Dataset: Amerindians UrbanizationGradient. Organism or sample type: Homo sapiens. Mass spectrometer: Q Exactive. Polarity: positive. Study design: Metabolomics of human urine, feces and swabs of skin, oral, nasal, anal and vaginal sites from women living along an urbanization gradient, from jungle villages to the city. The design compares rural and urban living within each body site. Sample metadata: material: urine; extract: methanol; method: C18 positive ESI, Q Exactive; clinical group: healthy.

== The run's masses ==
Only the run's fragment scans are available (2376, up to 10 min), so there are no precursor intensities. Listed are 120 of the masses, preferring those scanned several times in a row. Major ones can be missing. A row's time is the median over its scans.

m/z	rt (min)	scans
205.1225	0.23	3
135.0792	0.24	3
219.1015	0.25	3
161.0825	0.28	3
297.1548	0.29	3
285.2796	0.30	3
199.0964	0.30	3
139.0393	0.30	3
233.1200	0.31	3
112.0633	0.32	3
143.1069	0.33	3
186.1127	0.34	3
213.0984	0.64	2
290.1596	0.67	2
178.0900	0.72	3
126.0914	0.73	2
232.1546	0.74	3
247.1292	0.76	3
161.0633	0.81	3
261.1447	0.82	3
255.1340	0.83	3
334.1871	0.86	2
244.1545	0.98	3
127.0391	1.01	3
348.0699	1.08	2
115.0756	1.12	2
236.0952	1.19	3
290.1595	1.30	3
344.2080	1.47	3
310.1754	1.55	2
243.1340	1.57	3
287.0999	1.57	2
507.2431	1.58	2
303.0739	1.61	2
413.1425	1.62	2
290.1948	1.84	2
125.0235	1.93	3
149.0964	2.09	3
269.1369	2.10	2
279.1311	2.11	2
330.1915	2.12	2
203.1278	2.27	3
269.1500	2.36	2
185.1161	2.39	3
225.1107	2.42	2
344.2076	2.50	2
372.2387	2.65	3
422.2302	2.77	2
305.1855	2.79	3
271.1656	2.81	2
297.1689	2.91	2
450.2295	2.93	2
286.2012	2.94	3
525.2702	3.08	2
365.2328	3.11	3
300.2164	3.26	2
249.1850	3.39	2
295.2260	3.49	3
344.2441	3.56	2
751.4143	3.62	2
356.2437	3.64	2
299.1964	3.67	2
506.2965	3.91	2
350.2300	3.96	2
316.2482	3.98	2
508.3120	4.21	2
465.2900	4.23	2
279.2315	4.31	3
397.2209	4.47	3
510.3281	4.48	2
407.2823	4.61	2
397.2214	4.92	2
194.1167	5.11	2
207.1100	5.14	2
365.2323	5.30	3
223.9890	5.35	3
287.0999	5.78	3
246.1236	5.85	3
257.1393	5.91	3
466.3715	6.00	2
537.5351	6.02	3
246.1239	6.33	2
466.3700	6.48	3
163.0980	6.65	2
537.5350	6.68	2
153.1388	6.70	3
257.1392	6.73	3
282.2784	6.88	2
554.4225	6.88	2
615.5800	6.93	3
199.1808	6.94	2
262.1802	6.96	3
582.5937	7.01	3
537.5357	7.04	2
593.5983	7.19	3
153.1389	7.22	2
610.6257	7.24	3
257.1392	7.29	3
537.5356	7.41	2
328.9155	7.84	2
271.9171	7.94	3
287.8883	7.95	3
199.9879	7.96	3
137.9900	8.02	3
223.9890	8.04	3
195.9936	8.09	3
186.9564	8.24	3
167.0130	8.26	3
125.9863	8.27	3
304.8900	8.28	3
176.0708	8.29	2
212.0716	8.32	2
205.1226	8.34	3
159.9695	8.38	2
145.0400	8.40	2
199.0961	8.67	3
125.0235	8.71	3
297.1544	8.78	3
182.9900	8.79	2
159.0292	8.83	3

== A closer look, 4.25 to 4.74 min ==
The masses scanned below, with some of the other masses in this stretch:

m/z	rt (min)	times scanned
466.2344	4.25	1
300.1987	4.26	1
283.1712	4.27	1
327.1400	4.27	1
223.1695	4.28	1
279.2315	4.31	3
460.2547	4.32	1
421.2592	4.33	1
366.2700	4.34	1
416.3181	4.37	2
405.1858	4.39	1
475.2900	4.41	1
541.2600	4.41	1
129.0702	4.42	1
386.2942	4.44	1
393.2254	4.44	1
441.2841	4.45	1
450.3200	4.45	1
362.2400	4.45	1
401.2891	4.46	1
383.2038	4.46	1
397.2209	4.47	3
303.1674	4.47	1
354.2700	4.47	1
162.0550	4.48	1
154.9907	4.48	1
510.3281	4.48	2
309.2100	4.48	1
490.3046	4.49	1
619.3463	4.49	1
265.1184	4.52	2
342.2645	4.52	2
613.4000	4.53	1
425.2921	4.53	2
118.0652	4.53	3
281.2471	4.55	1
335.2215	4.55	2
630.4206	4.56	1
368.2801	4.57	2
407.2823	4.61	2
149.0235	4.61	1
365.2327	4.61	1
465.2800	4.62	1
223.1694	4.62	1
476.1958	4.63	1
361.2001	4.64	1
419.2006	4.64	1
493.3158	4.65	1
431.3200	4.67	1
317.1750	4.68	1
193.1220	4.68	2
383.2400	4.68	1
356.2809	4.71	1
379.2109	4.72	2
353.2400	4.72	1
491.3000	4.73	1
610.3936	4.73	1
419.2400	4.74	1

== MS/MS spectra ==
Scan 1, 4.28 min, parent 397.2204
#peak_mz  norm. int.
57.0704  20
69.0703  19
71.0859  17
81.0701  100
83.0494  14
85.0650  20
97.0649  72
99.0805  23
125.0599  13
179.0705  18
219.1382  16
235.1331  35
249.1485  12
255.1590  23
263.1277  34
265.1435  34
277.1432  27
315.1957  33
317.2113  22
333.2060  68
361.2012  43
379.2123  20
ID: Tentative composition C19H34NaO7+. Another ion of the same compound would help confirm this. (p = 0.67).
Annotated peaks:
  57.0704: C4H9+
  69.0703: C5H9+
  71.0859: C5H11+
  81.0701: C6H9+
  83.0494: C5H7O+
  85.0650: C5H9O+
  97.0649: C6H9O+
  99.0805: C6H11O+
  125.0599: C7H9O2+
  179.0705: C10H11O3+
  255.1590: C14H23O4+
  277.1432: C16H21O4+

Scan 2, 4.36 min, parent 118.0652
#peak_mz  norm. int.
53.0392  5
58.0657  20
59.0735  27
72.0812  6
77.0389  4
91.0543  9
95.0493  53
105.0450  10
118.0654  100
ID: Composition C8H8N+; not identified further.

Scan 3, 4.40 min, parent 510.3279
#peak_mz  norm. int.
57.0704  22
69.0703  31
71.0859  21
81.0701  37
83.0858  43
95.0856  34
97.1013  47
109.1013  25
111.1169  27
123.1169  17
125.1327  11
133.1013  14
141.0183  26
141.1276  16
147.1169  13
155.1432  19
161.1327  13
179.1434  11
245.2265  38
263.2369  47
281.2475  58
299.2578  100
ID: C24H48NO10+; most likely C24H44O10 as [M+NH4]+. No structure assigned. (p = 0.93).
Annotated peaks:
  57.0704: C4H9+
  69.0703: C5H9+
  71.0859: C5H11+
  81.0701: C6H9+
  83.0858: C6H11+
  95.0856: C7H11+
  97.1013: C7H13+
  109.1013: C8H13+
  111.1169: C8H15+
  123.1169: C9H15+
  125.1327: C9H17+
  133.1013: C10H13+
  141.0183: C6H5O4+
  141.1276: C9H17O+
  147.1169: C11H15+
  155.1432: C10H19O+
  161.1327: C12H17+
  179.1434: C12H19O+
  245.2265: C18H29+
  263.2369: C18H31O+
  281.2475: C18H33O2+
  299.2578: C18H35O3+

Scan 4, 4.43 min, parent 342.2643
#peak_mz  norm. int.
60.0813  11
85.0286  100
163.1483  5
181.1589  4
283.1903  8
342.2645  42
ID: Level 3: CAR 12:1 | C19H35NO4 | [M+H]+. Double-bond position and branching are not determined.
Annotated peaks:
  60.0813: C3H10N+
  85.0286: C4H5O2+
  163.1483: C12H19+
  181.1589: C12H21O+
  283.1903: C16H27O4+
  342.2645: C19H36NO4+ precursor

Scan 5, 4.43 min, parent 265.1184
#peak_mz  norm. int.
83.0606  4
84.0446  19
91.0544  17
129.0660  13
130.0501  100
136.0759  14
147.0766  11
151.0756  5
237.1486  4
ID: Phenylacetylglutamine, C13H16N2O4, [M+H]+, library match (level 2). SMILES c1(CC(=O)NC(CCC(N)=O)C(=O)O)ccccc1 Stereochemistry is not determined.
Annotated peaks:
  83.0606: C4H7N2+
  84.0446: C4H6NO+
  91.0544: C7H7+ benzyl/tropylium
  129.0660: C5H9N2O2+
  130.0501: C5H8NO3+
  136.0759: C8H10NO+
  147.0766: C5H11N2O3+

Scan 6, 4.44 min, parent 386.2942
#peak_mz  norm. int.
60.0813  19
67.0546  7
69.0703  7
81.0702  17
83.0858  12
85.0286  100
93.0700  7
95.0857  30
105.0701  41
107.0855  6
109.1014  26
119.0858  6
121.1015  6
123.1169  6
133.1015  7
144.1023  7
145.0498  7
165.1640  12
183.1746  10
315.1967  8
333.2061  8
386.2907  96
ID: Small ions: 165.1640 C12H21+, 144.1023 C7H14NO2+, 133.1015 C10H13+, 123.1169 C9H15+, 121.1015 C9H13+, 119.0858 C9H11+, 109.1014 C8H13+, 107.0855 C8H11+, 105.0701 C8H9+, 95.0857 C7H11+, 93.0700 C7H9+, 85.0286 C4H5O2+, 83.0858 C6H11+, 81.0702 C6H9+, 69.0703 C5H9+, 67.0546 C5H7+, 60.0813 C3H10N+.

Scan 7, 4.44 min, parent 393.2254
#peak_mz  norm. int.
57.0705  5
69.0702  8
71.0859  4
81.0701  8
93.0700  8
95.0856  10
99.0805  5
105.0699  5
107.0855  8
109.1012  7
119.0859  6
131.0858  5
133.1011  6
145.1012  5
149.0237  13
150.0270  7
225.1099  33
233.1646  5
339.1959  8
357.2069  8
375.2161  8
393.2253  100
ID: C20H34NaO6+; most likely C20H34O6 as [M+Na]+. No structure assigned. (p = 0.93).
Annotated peaks:
  57.0705: C4H9+
  69.0702: C5H9+
  71.0859: C5H11+
  81.0701: C6H9+
  93.0700: C7H9+
  95.0856: C7H11+
  99.0805: C6H11O+
  105.0699: C8H9+
  107.0855: C8H11+
  109.1012: C8H13+
  119.0859: C9H11+
  131.0858: C10H11+
  133.1011: C10H13+
  145.1012: C11H13+
  149.0237: C8H5O3+
  225.1099: C10H18NaO4+
  375.2161: C20H32NaO5+
  393.2253: C20H34NaO6+ precursor

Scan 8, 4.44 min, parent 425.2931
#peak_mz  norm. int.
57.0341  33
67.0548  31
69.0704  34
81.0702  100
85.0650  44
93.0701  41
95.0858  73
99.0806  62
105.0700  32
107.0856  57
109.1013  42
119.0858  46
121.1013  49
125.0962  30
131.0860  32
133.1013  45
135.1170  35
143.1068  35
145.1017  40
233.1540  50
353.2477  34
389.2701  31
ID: C24H41O6+; most likely C24H40O6 as [M+H]+. No structure assigned. (p = 0.75).
Candidates for C24H40O6 [M+H]+, with the chance of each:
  muqubilone, CC(=O)CCCC(C)(C)C(=O)CCC(C)=CCCC1(C)CCC(C(C)C(=O)O)OO1 23%
  CCC1C(CCCCCCC2(C)CC(C)(CC(=O)O)OO2)C2C(O)C(O)C=C(C)C12 4%
  something else 73%
Annotated peaks:
  57.0341: C3H5O+
  67.0548: C5H7+
  69.0704: C5H9+
  81.0702: C6H9+
  85.0650: C5H9O+
  93.0701: C7H9+
  95.0858: C7H11+
  99.0806: C6H11O+
  105.0700: C8H9+
  107.0856: C8H11+
  109.1013: C8H13+
  119.0858: C9H11+
  121.1013: C9H13+
  125.0962: C8H13O+
  131.0860: C10H11+
  133.1013: C10H13+
  135.1170: C10H15+
  143.1068: C8H15O2+
  145.1017: C11H13+
  233.1540: C15H21O2+
  353.2477: C24H33O2+
  389.2701: C24H37O4+

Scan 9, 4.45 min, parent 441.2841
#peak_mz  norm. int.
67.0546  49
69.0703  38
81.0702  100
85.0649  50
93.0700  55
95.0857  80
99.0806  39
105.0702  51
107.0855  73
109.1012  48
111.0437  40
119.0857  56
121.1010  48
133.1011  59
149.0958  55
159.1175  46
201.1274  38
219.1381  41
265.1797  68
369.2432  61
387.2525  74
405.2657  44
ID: Composition C24H41O7+; not identified further. A better scan would help confirm this. (p = 0.93).
Annotated peaks:
  67.0546: C5H7+
  69.0703: C5H9+
  81.0702: C6H9+
  85.0649: C5H9O+
  93.0700: C7H9+
  95.0857: C7H11+
  99.0806: C6H11O+
  105.0702: C8H9+
  107.0855: C8H11+
  109.1012: C8H13+
  111.0437: C6H7O2+
  119.0857: C9H11+
  121.1010: C9H13+
  133.1011: C10H13+
  149.0958: C10H13O+
  159.1175: C12H15+
  201.1274: C14H17O+
  219.1381: C14H19O2+
  265.1797: C16H25O3+
  369.2432: C24H33O3+
  387.2525: C24H35O4+
  405.2657: C24H37O5+

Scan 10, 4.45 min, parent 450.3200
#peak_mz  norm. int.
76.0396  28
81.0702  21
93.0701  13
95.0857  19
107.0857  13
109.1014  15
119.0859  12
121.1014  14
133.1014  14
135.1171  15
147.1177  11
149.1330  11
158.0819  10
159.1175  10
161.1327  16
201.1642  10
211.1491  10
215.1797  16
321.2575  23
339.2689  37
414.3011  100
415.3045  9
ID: [M+H]+ of Glycoursodeoxycholic acid (C26H43NO5); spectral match. CC(CCC(=O)NCC(=O)O)C1CCC2C3C(O)CC4CC(O)CCC4(C)C3CCC12C Ambiguous: glycodeoxycholic acid (CC(CCC(=O)NCC(=O)O)C1CCC2C3CCC4CC(O)CCC4(C)C3CC(O)C12C) fits too.
Annotated peaks:
  76.0396: C2H6NO2+
  81.0702: C6H9+
  93.0701: C7H9+
  95.0857: C7H11+
  107.0857: C8H11+
  109.1014: C8H13+
  119.0859: C9H11+
  121.1014: C9H13+
  133.1014: C10H13+
  135.1171: C10H15+
  147.1177: C11H15+
  149.1330: C11H17+
  158.0819: C7H12NO3+
  159.1175: C12H15+
  161.1327: C12H17+
  201.1642: C15H21+
  211.1491: C16H19+
  215.1797: C16H23+
  321.2575: C24H33+
  339.2689: C24H35O+
  414.3011: C26H40NO3+

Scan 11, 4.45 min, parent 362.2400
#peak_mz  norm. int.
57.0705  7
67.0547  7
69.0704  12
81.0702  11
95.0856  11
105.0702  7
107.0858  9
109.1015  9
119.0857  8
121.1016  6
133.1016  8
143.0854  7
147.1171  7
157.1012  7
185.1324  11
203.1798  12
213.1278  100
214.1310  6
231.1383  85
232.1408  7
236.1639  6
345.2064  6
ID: Small ions: 157.1012 C12H13+, 147.1171 C11H15+, 143.0854 C11H11+, 133.1016 C10H13+, 121.1016 C9H13+, 119.0857 C9H11+, 109.1015 C8H13+, 107.0858 C8H11+, 105.0702 C8H9+, 95.0856 C7H11+, 81.0702 C6H9+, 69.0704 C5H9+, 67.0547 C5H7+, 57.0705 C4H9+.

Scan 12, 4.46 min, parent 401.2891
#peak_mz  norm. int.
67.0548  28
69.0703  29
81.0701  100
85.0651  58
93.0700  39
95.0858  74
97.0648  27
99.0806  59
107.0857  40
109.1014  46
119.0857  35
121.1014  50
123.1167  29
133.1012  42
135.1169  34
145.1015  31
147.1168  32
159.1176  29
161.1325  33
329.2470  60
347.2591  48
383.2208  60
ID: Level 4: C22H40O6 | [M+H]+.
Annotated peaks:
  67.0548: C5H7+
  69.0703: C5H9+
  81.0701: C6H9+
  85.0651: C5H9O+
  93.0700: C7H9+
  95.0858: C7H11+
  97.0648: C6H9O+
  99.0806: C6H11O+
  107.0857: C8H11+
  109.1014: C8H13+
  119.0857: C9H11+
  121.1014: C9H13+
  123.1167: C9H15+
  133.1012: C10H13+
  135.1169: C10H15+
  145.1015: C11H13+
  147.1168: C11H15+
  159.1176: C12H15+
  161.1325: C12H17+
  329.2470: C22H33O2+
  347.2591: C22H35O3+

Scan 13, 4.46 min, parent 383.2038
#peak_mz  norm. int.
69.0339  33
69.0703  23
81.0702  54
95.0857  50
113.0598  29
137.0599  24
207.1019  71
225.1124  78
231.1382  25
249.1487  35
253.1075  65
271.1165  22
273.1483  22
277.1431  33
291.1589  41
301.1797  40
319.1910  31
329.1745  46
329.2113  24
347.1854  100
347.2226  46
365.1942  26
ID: Tentative composition C18H32NaO7+. Another ion of the same compound would help confirm this. (p = 0.79).
Annotated peaks:
  69.0339: C4H5O+
  69.0703: C5H9+
  81.0702: C6H9+
  95.0857: C7H11+
  113.0598: C6H9O2+
  137.0599: C8H9O2+
  207.1019: C12H15O3+
  225.1124: C12H17O4+
  231.1382: C15H19O2+
  249.1487: C15H21O3+
  271.1165: C11H20NaO6+
  273.1483: C17H21O3+
  277.1431: C16H21O4+
  291.1589: C17H23O4+
  365.1942: C18H30NaO6+

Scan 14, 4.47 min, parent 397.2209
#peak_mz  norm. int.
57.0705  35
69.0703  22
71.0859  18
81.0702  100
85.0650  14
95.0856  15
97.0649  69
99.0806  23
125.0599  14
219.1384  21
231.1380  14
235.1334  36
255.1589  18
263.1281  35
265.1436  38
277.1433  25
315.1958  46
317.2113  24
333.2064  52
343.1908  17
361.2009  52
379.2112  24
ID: C21H33O7+; most likely C21H32O7 as [M+H]+. No structure assigned. A better scan would help confirm this. (p = 0.83).
Annotated peaks:
  57.0705: C4H9+
  69.0703: C5H9+
  71.0859: C5H11+
  81.0702: C6H9+
  85.0650: C5H9O+
  95.0856: C7H11+
  97.0649: C6H9O+
  99.0806: C6H11O+
  125.0599: C7H9O2+
  219.1384: C14H19O2+
  231.1380: C15H19O2+
  235.1334: C14H19O3+
  255.1589: C14H23O4+
  263.1281: C15H19O4+
  265.1436: C15H21O4+
  277.1433: C16H21O4+
  315.1958: C20H27O3+
  317.2113: C20H29O3+
  333.2064: C20H29O4+
  343.1908: C21H27O4+
  361.2009: C21H29O5+
  379.2112: C21H31O6+

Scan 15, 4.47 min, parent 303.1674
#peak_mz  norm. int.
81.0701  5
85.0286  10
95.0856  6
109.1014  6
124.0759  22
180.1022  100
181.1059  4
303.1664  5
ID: Small ions: 124.0759 C7H10NO+, 109.1014 C8H13+, 95.0856 C7H11+, 85.0286 C4H5O2+, 81.0701 C6H9+.

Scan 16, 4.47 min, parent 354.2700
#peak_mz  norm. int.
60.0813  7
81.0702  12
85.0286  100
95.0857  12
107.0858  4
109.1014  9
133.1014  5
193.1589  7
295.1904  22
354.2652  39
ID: Small ions: 109.1014 C8H13+, 95.0857 C7H11+, 85.0286 C4H5O2+, 81.0702 C6H9+, 60.0813 C3H10N+.

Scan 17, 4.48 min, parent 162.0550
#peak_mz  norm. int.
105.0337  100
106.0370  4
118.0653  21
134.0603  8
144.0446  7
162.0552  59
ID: Composition C9H8NO2+; not identified further. (p = 0.99).
Annotated peaks:
  105.0337: C7H5O+
  118.0653: C8H8N+
  134.0603: C8H8NO+
  144.0446: C9H6NO+
  162.0552: C9H8NO2+ precursor

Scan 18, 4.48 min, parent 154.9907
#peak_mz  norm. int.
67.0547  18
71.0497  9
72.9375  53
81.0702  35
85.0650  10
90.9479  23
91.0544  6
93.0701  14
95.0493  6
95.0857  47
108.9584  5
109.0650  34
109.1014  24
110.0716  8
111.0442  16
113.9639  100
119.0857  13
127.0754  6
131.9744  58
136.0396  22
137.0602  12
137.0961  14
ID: Reads as iron adduct ion (FeC4H7N2O+). (p = 0.95)

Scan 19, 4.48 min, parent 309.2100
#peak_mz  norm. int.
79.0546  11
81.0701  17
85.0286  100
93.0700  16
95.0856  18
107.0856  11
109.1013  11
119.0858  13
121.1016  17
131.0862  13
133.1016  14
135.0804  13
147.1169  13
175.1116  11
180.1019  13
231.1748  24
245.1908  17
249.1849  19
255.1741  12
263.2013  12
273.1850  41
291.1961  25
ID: Small ions: 147.1169 C11H15+, 133.1016 C10H13+, 131.0862 C10H11+, 121.1016 C9H13+, 119.0858 C9H11+, 109.1013 C8H13+, 107.0856 C8H11+, 95.0856 C7H11+, 93.0700 C7H9+, 85.0286 C4H5O2+, 81.0701 C6H9+, 79.0546 C6H7+.

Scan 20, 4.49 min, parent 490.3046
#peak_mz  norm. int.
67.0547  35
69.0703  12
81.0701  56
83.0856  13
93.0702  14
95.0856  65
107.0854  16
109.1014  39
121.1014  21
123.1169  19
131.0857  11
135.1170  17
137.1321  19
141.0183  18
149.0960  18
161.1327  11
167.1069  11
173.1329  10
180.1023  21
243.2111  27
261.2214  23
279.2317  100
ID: Composition C24H44NO9+; not identified further. (p = 0.98). Likely class: Fatty Acyls.
Annotated peaks:
  67.0547: C5H7+
  69.0703: C5H9+
  81.0701: C6H9+
  83.0856: C6H11+
  93.0702: C7H9+
  95.0856: C7H11+
  107.0854: C8H11+
  109.1014: C8H13+
  121.1014: C9H13+
  123.1169: C9H15+
  131.0857: C10H11+
  135.1170: C10H15+
  137.1321: C10H17+
  141.0183: C6H5O4+
  149.0960: C10H13O+
  161.1327: C12H17+
  167.1069: C10H15O2+
  173.1329: C13H17+
  180.1023: C10H14NO2+
  243.2111: C18H27+
  261.2214: C18H29O+
  279.2317: C18H31O2+

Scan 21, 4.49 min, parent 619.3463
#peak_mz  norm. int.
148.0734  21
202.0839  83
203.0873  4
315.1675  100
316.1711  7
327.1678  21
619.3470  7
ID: Likely Stercobilinogen, CCC1C(=O)NC(Cc2[nH]c(Cc3[nH]c(CC4NC(=O)C(C)C4CC)c(C)c3CCC(=O)O)c(CCC(=O)O)c2C)C1C (C33H48N4O6, [M+Na]+). (p = 0.77).
Candidates for C33H48N4O6 [M+Na]+, with the chance of each:
  Stercobilinogen, CCC1C(=O)NC(Cc2[nH]c(Cc3[nH]c(CC4NC(=O)C(C)C4CC)c(C)c3CCC(=O)O)c(CCC(=O)O)c2C)C1C 77%
  something else 23%
Annotated peaks:
  148.0734: C7H11NNaO+
  202.0839: C10H13NNaO2+
  619.3470: C33H48N4NaO6+ precursor

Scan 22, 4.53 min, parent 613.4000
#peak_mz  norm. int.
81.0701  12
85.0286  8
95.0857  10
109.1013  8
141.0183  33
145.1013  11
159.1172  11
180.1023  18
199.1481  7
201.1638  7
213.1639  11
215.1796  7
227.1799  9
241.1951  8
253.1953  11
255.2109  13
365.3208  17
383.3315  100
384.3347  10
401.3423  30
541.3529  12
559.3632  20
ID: Small ions: 159.1172 C12H15+, 145.1013 C11H13+, 109.1013 C8H13+, 95.0857 C7H11+, 85.0286 C4H5O2+, 81.0701 C6H9+.

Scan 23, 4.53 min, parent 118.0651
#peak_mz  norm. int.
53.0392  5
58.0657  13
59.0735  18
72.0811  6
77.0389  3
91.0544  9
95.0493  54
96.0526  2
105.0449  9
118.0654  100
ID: Composition C8H8N+; not identified further.

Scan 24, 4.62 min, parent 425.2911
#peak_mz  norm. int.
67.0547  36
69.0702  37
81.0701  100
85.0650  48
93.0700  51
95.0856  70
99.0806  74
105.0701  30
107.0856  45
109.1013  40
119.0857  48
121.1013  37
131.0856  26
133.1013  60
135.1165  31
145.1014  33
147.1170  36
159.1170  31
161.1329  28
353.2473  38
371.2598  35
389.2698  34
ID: C24H41O6+; most likely C24H40O6 as [M+H]+. No structure assigned. (p = 0.77).
Candidates for C24H40O6 [M+H]+, with the chance of each:
  muqubilone, CC(=O)CCCC(C)(C)C(=O)CCC(C)=CCCC1(C)CCC(C(C)C(=O)O)OO1 23%
  CCC1C(CCCCCCC2(C)CC(C)(CC(=O)O)OO2)C2C(O)C(O)C=C(C)C12 4%
  something else 73%
Annotated peaks:
  67.0547: C5H7+
  69.0702: C5H9+
  81.0701: C6H9+
  85.0650: C5H9O+
  93.0700: C7H9+
  95.0856: C7H11+
  99.0806: C6H11O+
  105.0701: C8H9+
  107.0856: C8H11+
  109.1013: C8H13+
  119.0857: C9H11+
  121.1013: C9H13+
  131.0856: C10H11+
  133.1013: C10H13+
  135.1165: C10H15+
  145.1014: C11H13+
  147.1170: C11H15+
  159.1170: C12H15+
  161.1329: C12H17+
  353.2473: C24H33O2+
  371.2598: C24H35O3+
  389.2698: C24H37O4+

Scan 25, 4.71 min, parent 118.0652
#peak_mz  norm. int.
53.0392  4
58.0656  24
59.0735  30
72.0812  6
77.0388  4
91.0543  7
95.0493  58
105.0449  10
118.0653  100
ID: Composition C8H8N+; not identified further.

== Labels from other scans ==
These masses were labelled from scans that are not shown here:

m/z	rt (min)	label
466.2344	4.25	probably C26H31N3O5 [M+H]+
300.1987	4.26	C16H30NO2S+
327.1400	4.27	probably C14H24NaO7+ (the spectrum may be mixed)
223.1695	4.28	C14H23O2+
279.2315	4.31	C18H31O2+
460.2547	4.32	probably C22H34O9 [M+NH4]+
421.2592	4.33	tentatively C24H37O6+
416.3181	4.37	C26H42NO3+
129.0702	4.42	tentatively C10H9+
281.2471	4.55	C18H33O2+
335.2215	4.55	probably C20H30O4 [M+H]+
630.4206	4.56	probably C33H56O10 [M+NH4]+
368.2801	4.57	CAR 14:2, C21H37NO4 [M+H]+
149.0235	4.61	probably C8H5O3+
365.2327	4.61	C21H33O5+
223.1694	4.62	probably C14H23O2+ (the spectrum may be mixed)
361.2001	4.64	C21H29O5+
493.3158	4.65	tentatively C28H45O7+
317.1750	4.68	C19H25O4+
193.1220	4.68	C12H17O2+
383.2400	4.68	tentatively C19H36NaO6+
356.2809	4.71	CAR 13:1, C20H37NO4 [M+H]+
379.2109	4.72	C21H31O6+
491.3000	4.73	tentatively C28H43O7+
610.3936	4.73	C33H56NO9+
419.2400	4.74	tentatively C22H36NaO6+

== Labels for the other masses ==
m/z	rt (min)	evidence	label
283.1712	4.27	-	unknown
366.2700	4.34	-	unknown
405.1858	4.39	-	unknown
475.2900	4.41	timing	probably [M+H-H2O]+ of the molecule that gives 510.3281 (C24H44O10)
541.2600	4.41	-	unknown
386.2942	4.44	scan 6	unknown
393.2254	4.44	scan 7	probably C20H34O6 [M+Na]+
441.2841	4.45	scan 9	probably C24H41O7+
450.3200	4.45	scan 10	putatively Glycoursodeoxycholic acid or an isomer, C26H43NO5 [M+H]+
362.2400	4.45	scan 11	unknown
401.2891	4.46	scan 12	probably C22H40O6 [M+H]+
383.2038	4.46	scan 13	tentatively C18H32NaO7+
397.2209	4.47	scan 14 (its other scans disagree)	probably C21H32O7 [M+H]+
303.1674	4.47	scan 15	unknown
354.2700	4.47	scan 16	unknown
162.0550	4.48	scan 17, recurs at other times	C9H8NO2+ (perhaps background, or a peak's tail)
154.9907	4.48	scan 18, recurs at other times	probably an iron adduct ion (perhaps background, or a peak's tail)
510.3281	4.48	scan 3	probably C24H44O10 [M+NH4]+
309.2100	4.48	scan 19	unknown
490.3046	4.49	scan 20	C24H44NO9+
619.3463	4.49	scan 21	likely Stercobilinogen, C33H48N4O6 [M+Na]+
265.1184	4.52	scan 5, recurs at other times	putatively Phenylacetylglutamine, C13H16N2O4 [M+H]+ (perhaps background, or a peak's tail)
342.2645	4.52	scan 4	CAR 12:1, C19H35NO4 [M+H]+
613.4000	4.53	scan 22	unknown
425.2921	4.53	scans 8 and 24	probably C24H40O6 [M+H]+
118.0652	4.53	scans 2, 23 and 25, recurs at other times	probably C8H8N+ (perhaps background, or a peak's tail)
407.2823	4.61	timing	probably [M+H-H2O]+ of the molecule that gives 425.2921 (C24H40O6)
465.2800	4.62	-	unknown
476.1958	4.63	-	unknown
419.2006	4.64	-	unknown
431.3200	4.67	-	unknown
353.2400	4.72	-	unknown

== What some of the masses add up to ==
- At 4.48 min, 2 masses probably come from one molecule, C24H44O10: 510.3281 [M+NH4]+ and 475.2900 [M+H-H2O]+.
- At 4.53 min, 2 masses probably come from one molecule, C24H40O6: 425.2921 [M+H]+ and 407.2823 [M+H-H2O]+.